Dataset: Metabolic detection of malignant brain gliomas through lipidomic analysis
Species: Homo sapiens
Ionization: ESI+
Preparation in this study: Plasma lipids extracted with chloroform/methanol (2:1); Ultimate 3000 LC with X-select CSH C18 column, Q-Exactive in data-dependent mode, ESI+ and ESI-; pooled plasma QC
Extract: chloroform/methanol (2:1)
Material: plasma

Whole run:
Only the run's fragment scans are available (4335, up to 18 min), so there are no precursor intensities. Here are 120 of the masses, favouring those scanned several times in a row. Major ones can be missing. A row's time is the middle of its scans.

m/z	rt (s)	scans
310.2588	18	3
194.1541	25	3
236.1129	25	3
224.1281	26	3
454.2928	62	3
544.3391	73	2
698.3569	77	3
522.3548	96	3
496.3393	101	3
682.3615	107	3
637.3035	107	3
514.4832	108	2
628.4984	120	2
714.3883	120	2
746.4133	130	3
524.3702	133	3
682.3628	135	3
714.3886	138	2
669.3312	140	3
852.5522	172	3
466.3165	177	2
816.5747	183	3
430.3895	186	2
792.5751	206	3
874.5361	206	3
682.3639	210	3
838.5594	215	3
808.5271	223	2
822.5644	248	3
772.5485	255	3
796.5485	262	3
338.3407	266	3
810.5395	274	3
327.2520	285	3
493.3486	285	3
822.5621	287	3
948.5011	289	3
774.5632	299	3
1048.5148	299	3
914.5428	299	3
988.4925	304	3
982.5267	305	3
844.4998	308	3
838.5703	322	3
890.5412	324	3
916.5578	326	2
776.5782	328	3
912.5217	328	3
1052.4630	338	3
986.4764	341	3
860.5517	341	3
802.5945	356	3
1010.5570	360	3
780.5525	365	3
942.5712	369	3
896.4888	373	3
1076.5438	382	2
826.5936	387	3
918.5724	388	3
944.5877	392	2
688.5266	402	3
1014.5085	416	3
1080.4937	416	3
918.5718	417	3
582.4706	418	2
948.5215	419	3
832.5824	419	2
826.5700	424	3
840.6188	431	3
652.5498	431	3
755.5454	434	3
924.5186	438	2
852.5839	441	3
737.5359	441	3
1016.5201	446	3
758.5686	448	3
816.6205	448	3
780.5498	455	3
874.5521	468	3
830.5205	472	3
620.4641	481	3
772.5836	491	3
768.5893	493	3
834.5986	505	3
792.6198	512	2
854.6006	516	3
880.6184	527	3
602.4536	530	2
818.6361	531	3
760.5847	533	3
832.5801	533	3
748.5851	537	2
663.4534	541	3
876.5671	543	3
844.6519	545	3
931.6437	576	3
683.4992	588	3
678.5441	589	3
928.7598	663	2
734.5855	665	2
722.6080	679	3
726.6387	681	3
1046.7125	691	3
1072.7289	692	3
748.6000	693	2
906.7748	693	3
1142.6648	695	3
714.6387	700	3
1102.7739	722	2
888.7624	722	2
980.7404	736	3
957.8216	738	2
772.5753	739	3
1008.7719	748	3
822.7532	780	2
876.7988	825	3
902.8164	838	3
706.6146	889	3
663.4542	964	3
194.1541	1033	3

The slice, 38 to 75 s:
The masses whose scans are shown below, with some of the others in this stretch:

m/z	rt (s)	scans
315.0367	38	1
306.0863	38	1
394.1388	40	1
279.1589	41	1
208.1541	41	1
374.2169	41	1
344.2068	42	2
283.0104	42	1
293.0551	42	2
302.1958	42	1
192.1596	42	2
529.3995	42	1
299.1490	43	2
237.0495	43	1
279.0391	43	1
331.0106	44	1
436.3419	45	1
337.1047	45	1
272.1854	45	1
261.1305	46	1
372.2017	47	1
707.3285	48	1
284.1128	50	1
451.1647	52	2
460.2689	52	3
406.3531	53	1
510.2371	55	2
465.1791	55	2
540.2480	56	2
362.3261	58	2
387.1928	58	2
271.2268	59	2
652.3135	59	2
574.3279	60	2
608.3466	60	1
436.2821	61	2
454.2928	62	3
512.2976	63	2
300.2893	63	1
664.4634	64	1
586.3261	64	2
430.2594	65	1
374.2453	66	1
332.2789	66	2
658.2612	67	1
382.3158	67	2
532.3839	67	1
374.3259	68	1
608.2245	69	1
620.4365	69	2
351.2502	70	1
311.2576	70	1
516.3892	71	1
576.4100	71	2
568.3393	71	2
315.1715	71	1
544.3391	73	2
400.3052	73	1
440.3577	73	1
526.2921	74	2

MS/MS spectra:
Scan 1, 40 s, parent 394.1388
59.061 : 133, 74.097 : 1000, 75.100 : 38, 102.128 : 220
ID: Candidate ion formulas, none certain: C21H20N3O5+ 0.48. Small ions: 102.128 C6H16N+, 74.097 C4H12N+, 59.061 C2H7N2+.

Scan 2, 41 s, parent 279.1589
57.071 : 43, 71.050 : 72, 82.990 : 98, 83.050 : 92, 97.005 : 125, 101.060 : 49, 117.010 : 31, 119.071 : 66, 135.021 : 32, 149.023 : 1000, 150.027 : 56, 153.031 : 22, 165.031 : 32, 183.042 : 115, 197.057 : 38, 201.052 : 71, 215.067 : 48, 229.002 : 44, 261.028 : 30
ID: C16H23O4+; most likely C16H22O4 as [M+H]+. No structure assigned. Confidence 0.90. Likely class: Benzene and substituted derivatives.
Candidates for C16H22O4 [M+H]+, with the chance of each:
  Dibutyl phthalate, CCCCOC(=O)c1ccccc1C(=O)OCCCC, p=26%
  Octyl hydrogen phthalate, CCCCCCCCOC(=O)c1ccccc1C(=O)O, p=11%
  Diisobutyl phthalate, CC(C)COC(=O)c1ccccc1C(=O)OCC(C)C, p=9%
  Butyl isobutyl phthalate, CCCCOC(=O)c1ccccc1C(=O)OCC(C)C, p=5%
  other, p=49%

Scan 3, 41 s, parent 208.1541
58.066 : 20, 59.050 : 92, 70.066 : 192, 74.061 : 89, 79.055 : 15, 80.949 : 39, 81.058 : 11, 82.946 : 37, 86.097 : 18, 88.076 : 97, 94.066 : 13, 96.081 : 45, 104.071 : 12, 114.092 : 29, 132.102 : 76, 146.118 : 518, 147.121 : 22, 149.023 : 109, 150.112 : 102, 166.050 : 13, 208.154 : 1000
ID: Peaks explained: 150.112 C6H16NO3+, 146.118 C7H16NO2+, 88.076 C4H10NO+, 74.061 C3H8NO+, 70.066 C4H8N+, 59.050 C3H7O+. C9H22NO4+; most likely C9H21NO4 as [M+H]+. No structure assigned. Confidence 0.81.

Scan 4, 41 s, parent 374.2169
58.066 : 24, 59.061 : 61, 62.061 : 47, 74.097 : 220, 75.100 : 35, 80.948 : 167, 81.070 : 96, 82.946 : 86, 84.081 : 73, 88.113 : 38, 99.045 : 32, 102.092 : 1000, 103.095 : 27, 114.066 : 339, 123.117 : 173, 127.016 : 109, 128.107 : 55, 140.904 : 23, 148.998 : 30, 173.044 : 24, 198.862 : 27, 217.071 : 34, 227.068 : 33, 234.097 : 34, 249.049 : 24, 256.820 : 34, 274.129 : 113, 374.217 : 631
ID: C18H32NO7+; most likely C18H31NO7 as [M+H]+. No structure assigned. Confidence 0.74.

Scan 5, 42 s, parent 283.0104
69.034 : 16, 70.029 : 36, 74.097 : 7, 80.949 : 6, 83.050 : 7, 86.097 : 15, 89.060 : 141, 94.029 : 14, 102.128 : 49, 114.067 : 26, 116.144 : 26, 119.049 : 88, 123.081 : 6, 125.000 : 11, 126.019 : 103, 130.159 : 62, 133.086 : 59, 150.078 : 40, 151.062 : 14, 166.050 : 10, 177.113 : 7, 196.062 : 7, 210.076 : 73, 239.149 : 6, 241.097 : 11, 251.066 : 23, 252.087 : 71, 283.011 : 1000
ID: Small ions: 126.019 C5H4NO3+, 89.060 C4H9O2+, 70.029 C3H4NO+.

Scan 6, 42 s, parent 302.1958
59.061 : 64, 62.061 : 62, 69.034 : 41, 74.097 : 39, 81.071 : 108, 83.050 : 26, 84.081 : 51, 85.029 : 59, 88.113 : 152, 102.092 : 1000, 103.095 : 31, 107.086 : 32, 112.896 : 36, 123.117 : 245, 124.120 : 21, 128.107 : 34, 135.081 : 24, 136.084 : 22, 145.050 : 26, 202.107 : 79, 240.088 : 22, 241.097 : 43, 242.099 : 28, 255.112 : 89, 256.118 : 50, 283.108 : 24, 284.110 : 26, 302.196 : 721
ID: Fragments: 123.117 C9H15+, 102.092 C5H12NO+, 88.113 C5H14N+, 81.071 C6H9+. [M+H]+ of C15H27NO5; best candidate, uncertain: CC1(C)CC(OC(=O)CCC(=O)O)CC(C)(C)N1CCO. Confidence 0.60.
Candidates for C15H27NO5 [M+H]+, with the chance of each:
  CC1(C)CC(OC(=O)CCC(=O)O)CC(C)(C)N1CCO, p=60%
  CC1(C)CC(O)CC(C)(C)N1CCOC(=O)CCC(=O)O, p=5%
  CCON1C(C)(C)CC(OC(=O)CCC(=O)O)CC1(C)C, p=4%
  CC(O)N1C(C)(C)CC(OC(=O)CCC(=O)O)CC1(C)C, p=3%
  other, p=28%

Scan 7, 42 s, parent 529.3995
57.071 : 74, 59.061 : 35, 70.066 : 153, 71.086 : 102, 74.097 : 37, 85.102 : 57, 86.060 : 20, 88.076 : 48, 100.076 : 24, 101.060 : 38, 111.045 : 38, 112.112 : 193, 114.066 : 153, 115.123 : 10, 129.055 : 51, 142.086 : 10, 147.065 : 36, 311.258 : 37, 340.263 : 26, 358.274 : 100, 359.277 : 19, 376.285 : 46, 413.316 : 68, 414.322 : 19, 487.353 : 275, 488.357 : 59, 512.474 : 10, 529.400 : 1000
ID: Fragments: 487.353 C29H47N2O4+, 112.112 C7H14N+. C32H53N2O4+; most likely C32H53N2O4 as [M]+. No structure assigned. Confidence 0.97. Likely class: Steroids and steroid derivatives.

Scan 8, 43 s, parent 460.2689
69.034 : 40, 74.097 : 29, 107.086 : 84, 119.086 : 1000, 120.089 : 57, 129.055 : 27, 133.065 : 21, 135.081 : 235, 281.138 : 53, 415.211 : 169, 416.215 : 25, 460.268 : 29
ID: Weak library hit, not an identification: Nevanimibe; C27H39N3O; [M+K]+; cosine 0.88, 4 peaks. Candidate ion formulas, none certain: C26H38NO6+ 0.54. Neutral losses: C2H7N to 415.211. Small ions: 119.086 C9H11+, 107.086 C8H11+.

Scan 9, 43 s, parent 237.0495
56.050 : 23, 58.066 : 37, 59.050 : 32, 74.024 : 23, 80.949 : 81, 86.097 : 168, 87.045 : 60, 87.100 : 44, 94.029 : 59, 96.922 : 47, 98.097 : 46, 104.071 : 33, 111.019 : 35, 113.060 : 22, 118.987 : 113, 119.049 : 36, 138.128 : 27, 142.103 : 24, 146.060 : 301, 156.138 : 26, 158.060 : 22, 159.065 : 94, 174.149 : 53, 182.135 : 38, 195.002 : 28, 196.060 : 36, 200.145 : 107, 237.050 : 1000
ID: Small ions: 87.045 C4H7O2+, 74.024 C2H4NO2+, 59.050 C3H7O+, 58.066 C3H8N+, 56.050 C3H6N+.

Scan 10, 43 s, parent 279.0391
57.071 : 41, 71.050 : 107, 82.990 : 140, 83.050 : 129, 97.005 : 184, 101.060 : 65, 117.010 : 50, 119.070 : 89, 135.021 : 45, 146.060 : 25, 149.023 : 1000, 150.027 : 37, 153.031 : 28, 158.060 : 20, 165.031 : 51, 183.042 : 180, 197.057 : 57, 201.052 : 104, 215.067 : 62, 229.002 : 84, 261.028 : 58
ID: Best ion formula, uncertain: C6H17O8P2+. Much of the strong signal is not assigned to this ion.

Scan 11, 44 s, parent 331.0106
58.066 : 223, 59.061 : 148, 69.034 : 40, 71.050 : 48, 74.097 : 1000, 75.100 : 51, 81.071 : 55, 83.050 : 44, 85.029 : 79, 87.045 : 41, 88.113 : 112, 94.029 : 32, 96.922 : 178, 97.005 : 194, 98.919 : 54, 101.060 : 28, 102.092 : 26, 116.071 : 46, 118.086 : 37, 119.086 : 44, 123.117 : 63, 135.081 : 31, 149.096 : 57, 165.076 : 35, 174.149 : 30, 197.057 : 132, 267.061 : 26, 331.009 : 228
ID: Small ions: 88.113 C5H14N+, 85.029 C4H5O2+, 74.097 C4H12N+, 59.061 C2H7N2+, 58.066 C3H8N+.

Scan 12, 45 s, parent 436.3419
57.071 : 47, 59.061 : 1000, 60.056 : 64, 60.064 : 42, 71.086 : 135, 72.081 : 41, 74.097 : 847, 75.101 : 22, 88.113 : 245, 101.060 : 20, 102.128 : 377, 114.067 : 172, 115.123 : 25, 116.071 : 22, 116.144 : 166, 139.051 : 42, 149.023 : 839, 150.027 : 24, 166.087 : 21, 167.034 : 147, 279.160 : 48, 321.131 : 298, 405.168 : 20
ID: Assigned ions: 167.034 C8H7O4+, 149.023 C8H5O3+, 71.086 C5H11+. Best ion formula, uncertain: C26H46NO4+. Confidence 0.66.

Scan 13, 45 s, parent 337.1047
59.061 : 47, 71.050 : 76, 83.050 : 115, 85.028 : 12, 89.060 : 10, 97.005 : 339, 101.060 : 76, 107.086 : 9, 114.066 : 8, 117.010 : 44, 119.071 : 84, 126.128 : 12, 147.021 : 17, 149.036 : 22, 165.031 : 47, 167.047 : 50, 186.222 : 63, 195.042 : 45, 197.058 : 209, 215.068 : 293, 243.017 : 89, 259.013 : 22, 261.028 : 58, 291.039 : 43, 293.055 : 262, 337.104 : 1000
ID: Small ions: 119.071 C5H11O3+, 83.050 C5H7O+, 71.050 C4H7O+, 59.061 C2H7N2+.

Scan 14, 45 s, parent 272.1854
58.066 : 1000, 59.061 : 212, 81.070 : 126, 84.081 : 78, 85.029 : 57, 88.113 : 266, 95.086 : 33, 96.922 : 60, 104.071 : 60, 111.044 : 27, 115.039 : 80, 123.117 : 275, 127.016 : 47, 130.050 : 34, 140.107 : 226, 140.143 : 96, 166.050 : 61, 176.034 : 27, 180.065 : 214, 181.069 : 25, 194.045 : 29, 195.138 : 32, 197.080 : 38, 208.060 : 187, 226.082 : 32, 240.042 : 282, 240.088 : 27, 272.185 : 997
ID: Fragments: 140.143 C9H18N+, 140.107 C8H14NO+, 123.117 C9H15+, 88.113 C5H14N+, 81.070 C6H9+, 58.066 C3H8N+. C14H26NO4+; most likely C14H25NO4 as [M+H]+. No structure assigned. Confidence 0.81.
Candidates for C14H25NO4 [M+H]+, with the chance of each:
  COC(=O)CCC(=O)OC1CC(C)(C)NC(C)(C)C1, p=19%
  CC1(C)CC(OC(=O)CCCC(=O)O)CC(C)(C)N1, p=9%
  CC(CC(=O)OC1CC(C)(C)NC(C)(C)C1)C(=O)O, p=3%
  other, p=69%

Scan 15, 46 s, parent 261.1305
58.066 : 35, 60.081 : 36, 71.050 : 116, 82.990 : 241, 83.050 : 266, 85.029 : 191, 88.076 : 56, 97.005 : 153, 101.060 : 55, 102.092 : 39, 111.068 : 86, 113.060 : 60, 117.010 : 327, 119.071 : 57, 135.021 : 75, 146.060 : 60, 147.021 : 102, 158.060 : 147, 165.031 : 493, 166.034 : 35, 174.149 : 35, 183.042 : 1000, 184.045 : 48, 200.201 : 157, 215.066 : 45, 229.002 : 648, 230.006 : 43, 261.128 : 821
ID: Small ions: 119.071 C5H11O3+, 83.050 C5H7O+, 71.050 C4H7O+.

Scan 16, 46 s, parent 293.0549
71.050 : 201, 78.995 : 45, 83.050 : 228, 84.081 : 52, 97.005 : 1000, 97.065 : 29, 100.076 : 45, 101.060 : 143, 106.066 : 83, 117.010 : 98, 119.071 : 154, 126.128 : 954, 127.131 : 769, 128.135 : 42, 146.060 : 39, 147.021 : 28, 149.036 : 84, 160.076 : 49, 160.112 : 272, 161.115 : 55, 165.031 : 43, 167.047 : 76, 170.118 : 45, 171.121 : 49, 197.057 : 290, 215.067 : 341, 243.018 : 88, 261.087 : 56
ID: Best ion formula, uncertain: C7H19O8P2+.

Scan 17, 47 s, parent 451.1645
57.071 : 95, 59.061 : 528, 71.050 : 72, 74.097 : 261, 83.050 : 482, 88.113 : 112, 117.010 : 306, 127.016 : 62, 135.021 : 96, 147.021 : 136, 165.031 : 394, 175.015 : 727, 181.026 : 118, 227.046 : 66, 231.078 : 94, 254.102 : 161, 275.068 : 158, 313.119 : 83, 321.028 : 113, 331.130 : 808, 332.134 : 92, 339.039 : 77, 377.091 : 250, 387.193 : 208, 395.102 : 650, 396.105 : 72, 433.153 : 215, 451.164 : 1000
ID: Candidate ion formulas, none certain: C21H28N2O7P+ 0.13. Neutral losses: C4H8 to 395.102. Small ions: 88.113 C5H14N+, 74.097 C4H12N+, 71.050 C4H7O+, 59.061 C2H7N2+, 57.071 C4H9+.

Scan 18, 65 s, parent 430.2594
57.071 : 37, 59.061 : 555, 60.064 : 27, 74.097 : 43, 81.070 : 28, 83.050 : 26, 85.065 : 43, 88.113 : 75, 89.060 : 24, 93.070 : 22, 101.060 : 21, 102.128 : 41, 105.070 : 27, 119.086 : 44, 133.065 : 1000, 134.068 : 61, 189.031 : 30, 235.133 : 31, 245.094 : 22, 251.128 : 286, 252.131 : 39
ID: Small ions: 88.113 C5H14N+, 59.061 C2H7N2+.

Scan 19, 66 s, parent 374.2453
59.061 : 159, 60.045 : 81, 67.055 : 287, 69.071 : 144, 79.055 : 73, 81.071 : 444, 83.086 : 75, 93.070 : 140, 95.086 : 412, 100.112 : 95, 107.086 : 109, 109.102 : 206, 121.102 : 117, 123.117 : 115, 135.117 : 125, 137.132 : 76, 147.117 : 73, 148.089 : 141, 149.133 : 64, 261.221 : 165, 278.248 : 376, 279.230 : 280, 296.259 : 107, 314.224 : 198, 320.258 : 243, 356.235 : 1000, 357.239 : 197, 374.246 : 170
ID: Candidate ion formulas, none certain: C21H32N3O3+ 0.53. If right, neutral C21H31N3O3, [M+H]+. Neutral losses: H2O to 356.235, C2H4O2 to 314.224. Small ions: 109.102 C8H13+, 95.086 C7H11+, 81.071 C6H9+, 67.055 C5H7+, 59.061 C2H7N2+.

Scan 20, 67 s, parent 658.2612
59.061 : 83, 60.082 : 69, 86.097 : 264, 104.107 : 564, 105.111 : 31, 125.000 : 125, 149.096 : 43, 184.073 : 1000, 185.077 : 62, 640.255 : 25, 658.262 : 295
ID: Small ions: 104.107 C5H14NO+, 86.097 C5H12N+, 60.082 C3H10N+, 59.061 C2H7N2+.

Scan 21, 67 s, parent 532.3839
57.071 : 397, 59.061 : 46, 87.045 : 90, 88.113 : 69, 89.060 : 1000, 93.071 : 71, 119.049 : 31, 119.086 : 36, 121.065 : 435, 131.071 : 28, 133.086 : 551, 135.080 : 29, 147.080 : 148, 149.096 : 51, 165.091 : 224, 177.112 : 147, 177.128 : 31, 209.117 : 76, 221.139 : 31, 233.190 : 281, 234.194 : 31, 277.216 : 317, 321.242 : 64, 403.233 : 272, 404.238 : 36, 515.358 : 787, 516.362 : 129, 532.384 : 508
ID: [M+NH4]+ of C28H50O8; best candidate, uncertain: CC(C)(C)CC(C)(C)c1ccc(OCCOCCOCCOCCOCCOCCOCCO)cc1. Confidence 0.69. Likely class: Benzene and substituted derivatives.
Candidates for C28H50O8 [M+NH4]+, with the chance of each:
  CC(C)(C)CC(C)(C)c1ccc(OCCOCCOCCOCCOCCOCCOCCO)cc1, p=69%
  CCCCCCCCc1ccc(OCCOCCOCCOCCOCCOCCOCCO)cc1, p=6%
  other, p=25%

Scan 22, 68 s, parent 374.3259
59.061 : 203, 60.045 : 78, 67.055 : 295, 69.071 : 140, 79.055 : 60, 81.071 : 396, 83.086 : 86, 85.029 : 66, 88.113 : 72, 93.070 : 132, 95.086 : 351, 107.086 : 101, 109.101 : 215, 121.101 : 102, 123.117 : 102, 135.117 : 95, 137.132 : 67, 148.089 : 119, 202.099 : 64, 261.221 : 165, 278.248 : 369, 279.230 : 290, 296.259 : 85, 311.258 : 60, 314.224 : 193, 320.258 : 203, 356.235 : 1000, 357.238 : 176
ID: Small ions: 109.101 C8H13+, 95.086 C7H11+, 81.071 C6H9+, 67.055 C5H7+, 59.061 C2H7N2+.

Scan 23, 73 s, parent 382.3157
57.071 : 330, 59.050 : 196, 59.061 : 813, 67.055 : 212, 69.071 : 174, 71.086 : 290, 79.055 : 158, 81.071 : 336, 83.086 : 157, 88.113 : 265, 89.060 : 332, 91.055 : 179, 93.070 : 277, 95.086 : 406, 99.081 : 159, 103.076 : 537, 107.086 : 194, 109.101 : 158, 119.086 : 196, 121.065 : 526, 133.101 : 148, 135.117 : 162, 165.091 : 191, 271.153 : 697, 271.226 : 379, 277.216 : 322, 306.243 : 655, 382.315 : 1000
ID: Small ions: 95.086 C7H11+, 89.060 C4H9O2+, 81.071 C6H9+, 59.061 C2H7N2+, 57.071 C4H9+.

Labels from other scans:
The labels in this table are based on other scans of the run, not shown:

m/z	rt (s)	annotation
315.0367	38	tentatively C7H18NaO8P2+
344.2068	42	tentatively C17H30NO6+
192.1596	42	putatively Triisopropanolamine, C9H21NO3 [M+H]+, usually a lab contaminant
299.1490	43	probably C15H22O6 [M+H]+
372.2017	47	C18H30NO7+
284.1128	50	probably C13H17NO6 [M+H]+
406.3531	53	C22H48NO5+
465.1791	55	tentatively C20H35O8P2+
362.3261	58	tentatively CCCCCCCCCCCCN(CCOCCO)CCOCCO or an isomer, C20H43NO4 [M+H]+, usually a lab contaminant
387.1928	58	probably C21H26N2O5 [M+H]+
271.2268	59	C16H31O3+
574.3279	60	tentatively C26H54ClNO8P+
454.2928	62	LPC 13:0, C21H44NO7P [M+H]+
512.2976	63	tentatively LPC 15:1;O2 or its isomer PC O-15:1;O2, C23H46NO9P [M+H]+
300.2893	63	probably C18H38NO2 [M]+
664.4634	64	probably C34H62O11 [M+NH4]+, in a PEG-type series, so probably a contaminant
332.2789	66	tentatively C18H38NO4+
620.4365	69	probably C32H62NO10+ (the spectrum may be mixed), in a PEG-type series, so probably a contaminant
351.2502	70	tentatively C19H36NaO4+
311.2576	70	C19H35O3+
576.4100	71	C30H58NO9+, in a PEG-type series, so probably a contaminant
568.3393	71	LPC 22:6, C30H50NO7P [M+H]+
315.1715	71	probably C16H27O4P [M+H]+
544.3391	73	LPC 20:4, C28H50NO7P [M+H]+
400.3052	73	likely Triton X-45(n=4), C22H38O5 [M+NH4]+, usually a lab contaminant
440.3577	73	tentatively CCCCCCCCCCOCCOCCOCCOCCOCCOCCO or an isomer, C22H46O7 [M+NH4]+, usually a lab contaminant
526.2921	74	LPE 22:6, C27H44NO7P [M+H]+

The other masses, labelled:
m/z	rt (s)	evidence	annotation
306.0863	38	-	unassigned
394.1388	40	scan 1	unassigned
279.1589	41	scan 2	probably C16H22O4 [M+H]+
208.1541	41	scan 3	probably C9H21NO4 [M+H]+
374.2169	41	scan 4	probably C18H31NO7 [M+H]+
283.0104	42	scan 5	unassigned
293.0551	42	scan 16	tentatively C7H19O8P2+
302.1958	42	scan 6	tentatively CC1(C)CC(OC(=O)CCC(=O)O)CC(C)(C)N1CCO, C15H27NO5 [M+H]+, usually a lab contaminant
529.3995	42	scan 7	probably C32H53N2O4 [M]+
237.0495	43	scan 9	unassigned
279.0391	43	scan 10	tentatively C6H17O8P2+ (the spectrum may be mixed)
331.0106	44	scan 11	unassigned
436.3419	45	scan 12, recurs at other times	tentatively C26H46NO4+ (perhaps background, or a peak's tail)
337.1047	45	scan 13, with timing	probably [M+K]+ of the molecule that gives 299.1490 (C15H22O6)
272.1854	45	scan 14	probably C14H25NO4 [M+H]+
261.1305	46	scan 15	unassigned
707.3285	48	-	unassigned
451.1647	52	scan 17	unassigned
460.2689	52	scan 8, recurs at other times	unassigned (perhaps background, or a peak's tail)
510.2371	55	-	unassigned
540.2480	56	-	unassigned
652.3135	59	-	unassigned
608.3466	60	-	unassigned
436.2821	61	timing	probably [M+H-H2O]+ of the molecule that gives 454.2928 (LPC 13:0)
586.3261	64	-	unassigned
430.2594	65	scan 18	unassigned
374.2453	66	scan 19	unassigned
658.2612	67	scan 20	unassigned
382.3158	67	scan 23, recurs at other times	unassigned (perhaps background, or a peak's tail)
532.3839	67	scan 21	tentatively CC(C)(C)CC(C)(C)c1ccc(OCCOCCOCCOCCOCCOCCOCCO)cc1, C28H50O8 [M+NH4]+, usually a lab contaminant
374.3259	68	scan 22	unassigned
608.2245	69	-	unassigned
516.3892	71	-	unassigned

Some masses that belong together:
- At 43 s, 2 masses probably come from one molecule, C15H22O6: 299.1490 [M+H]+ and 337.1047 [M+K]+.
- At 62 s, 2 masses probably come from one molecule, LPC 13:0 (C21H44NO7P): 454.2928 [M+H]+ and 436.2821 [M+H-H2O]+.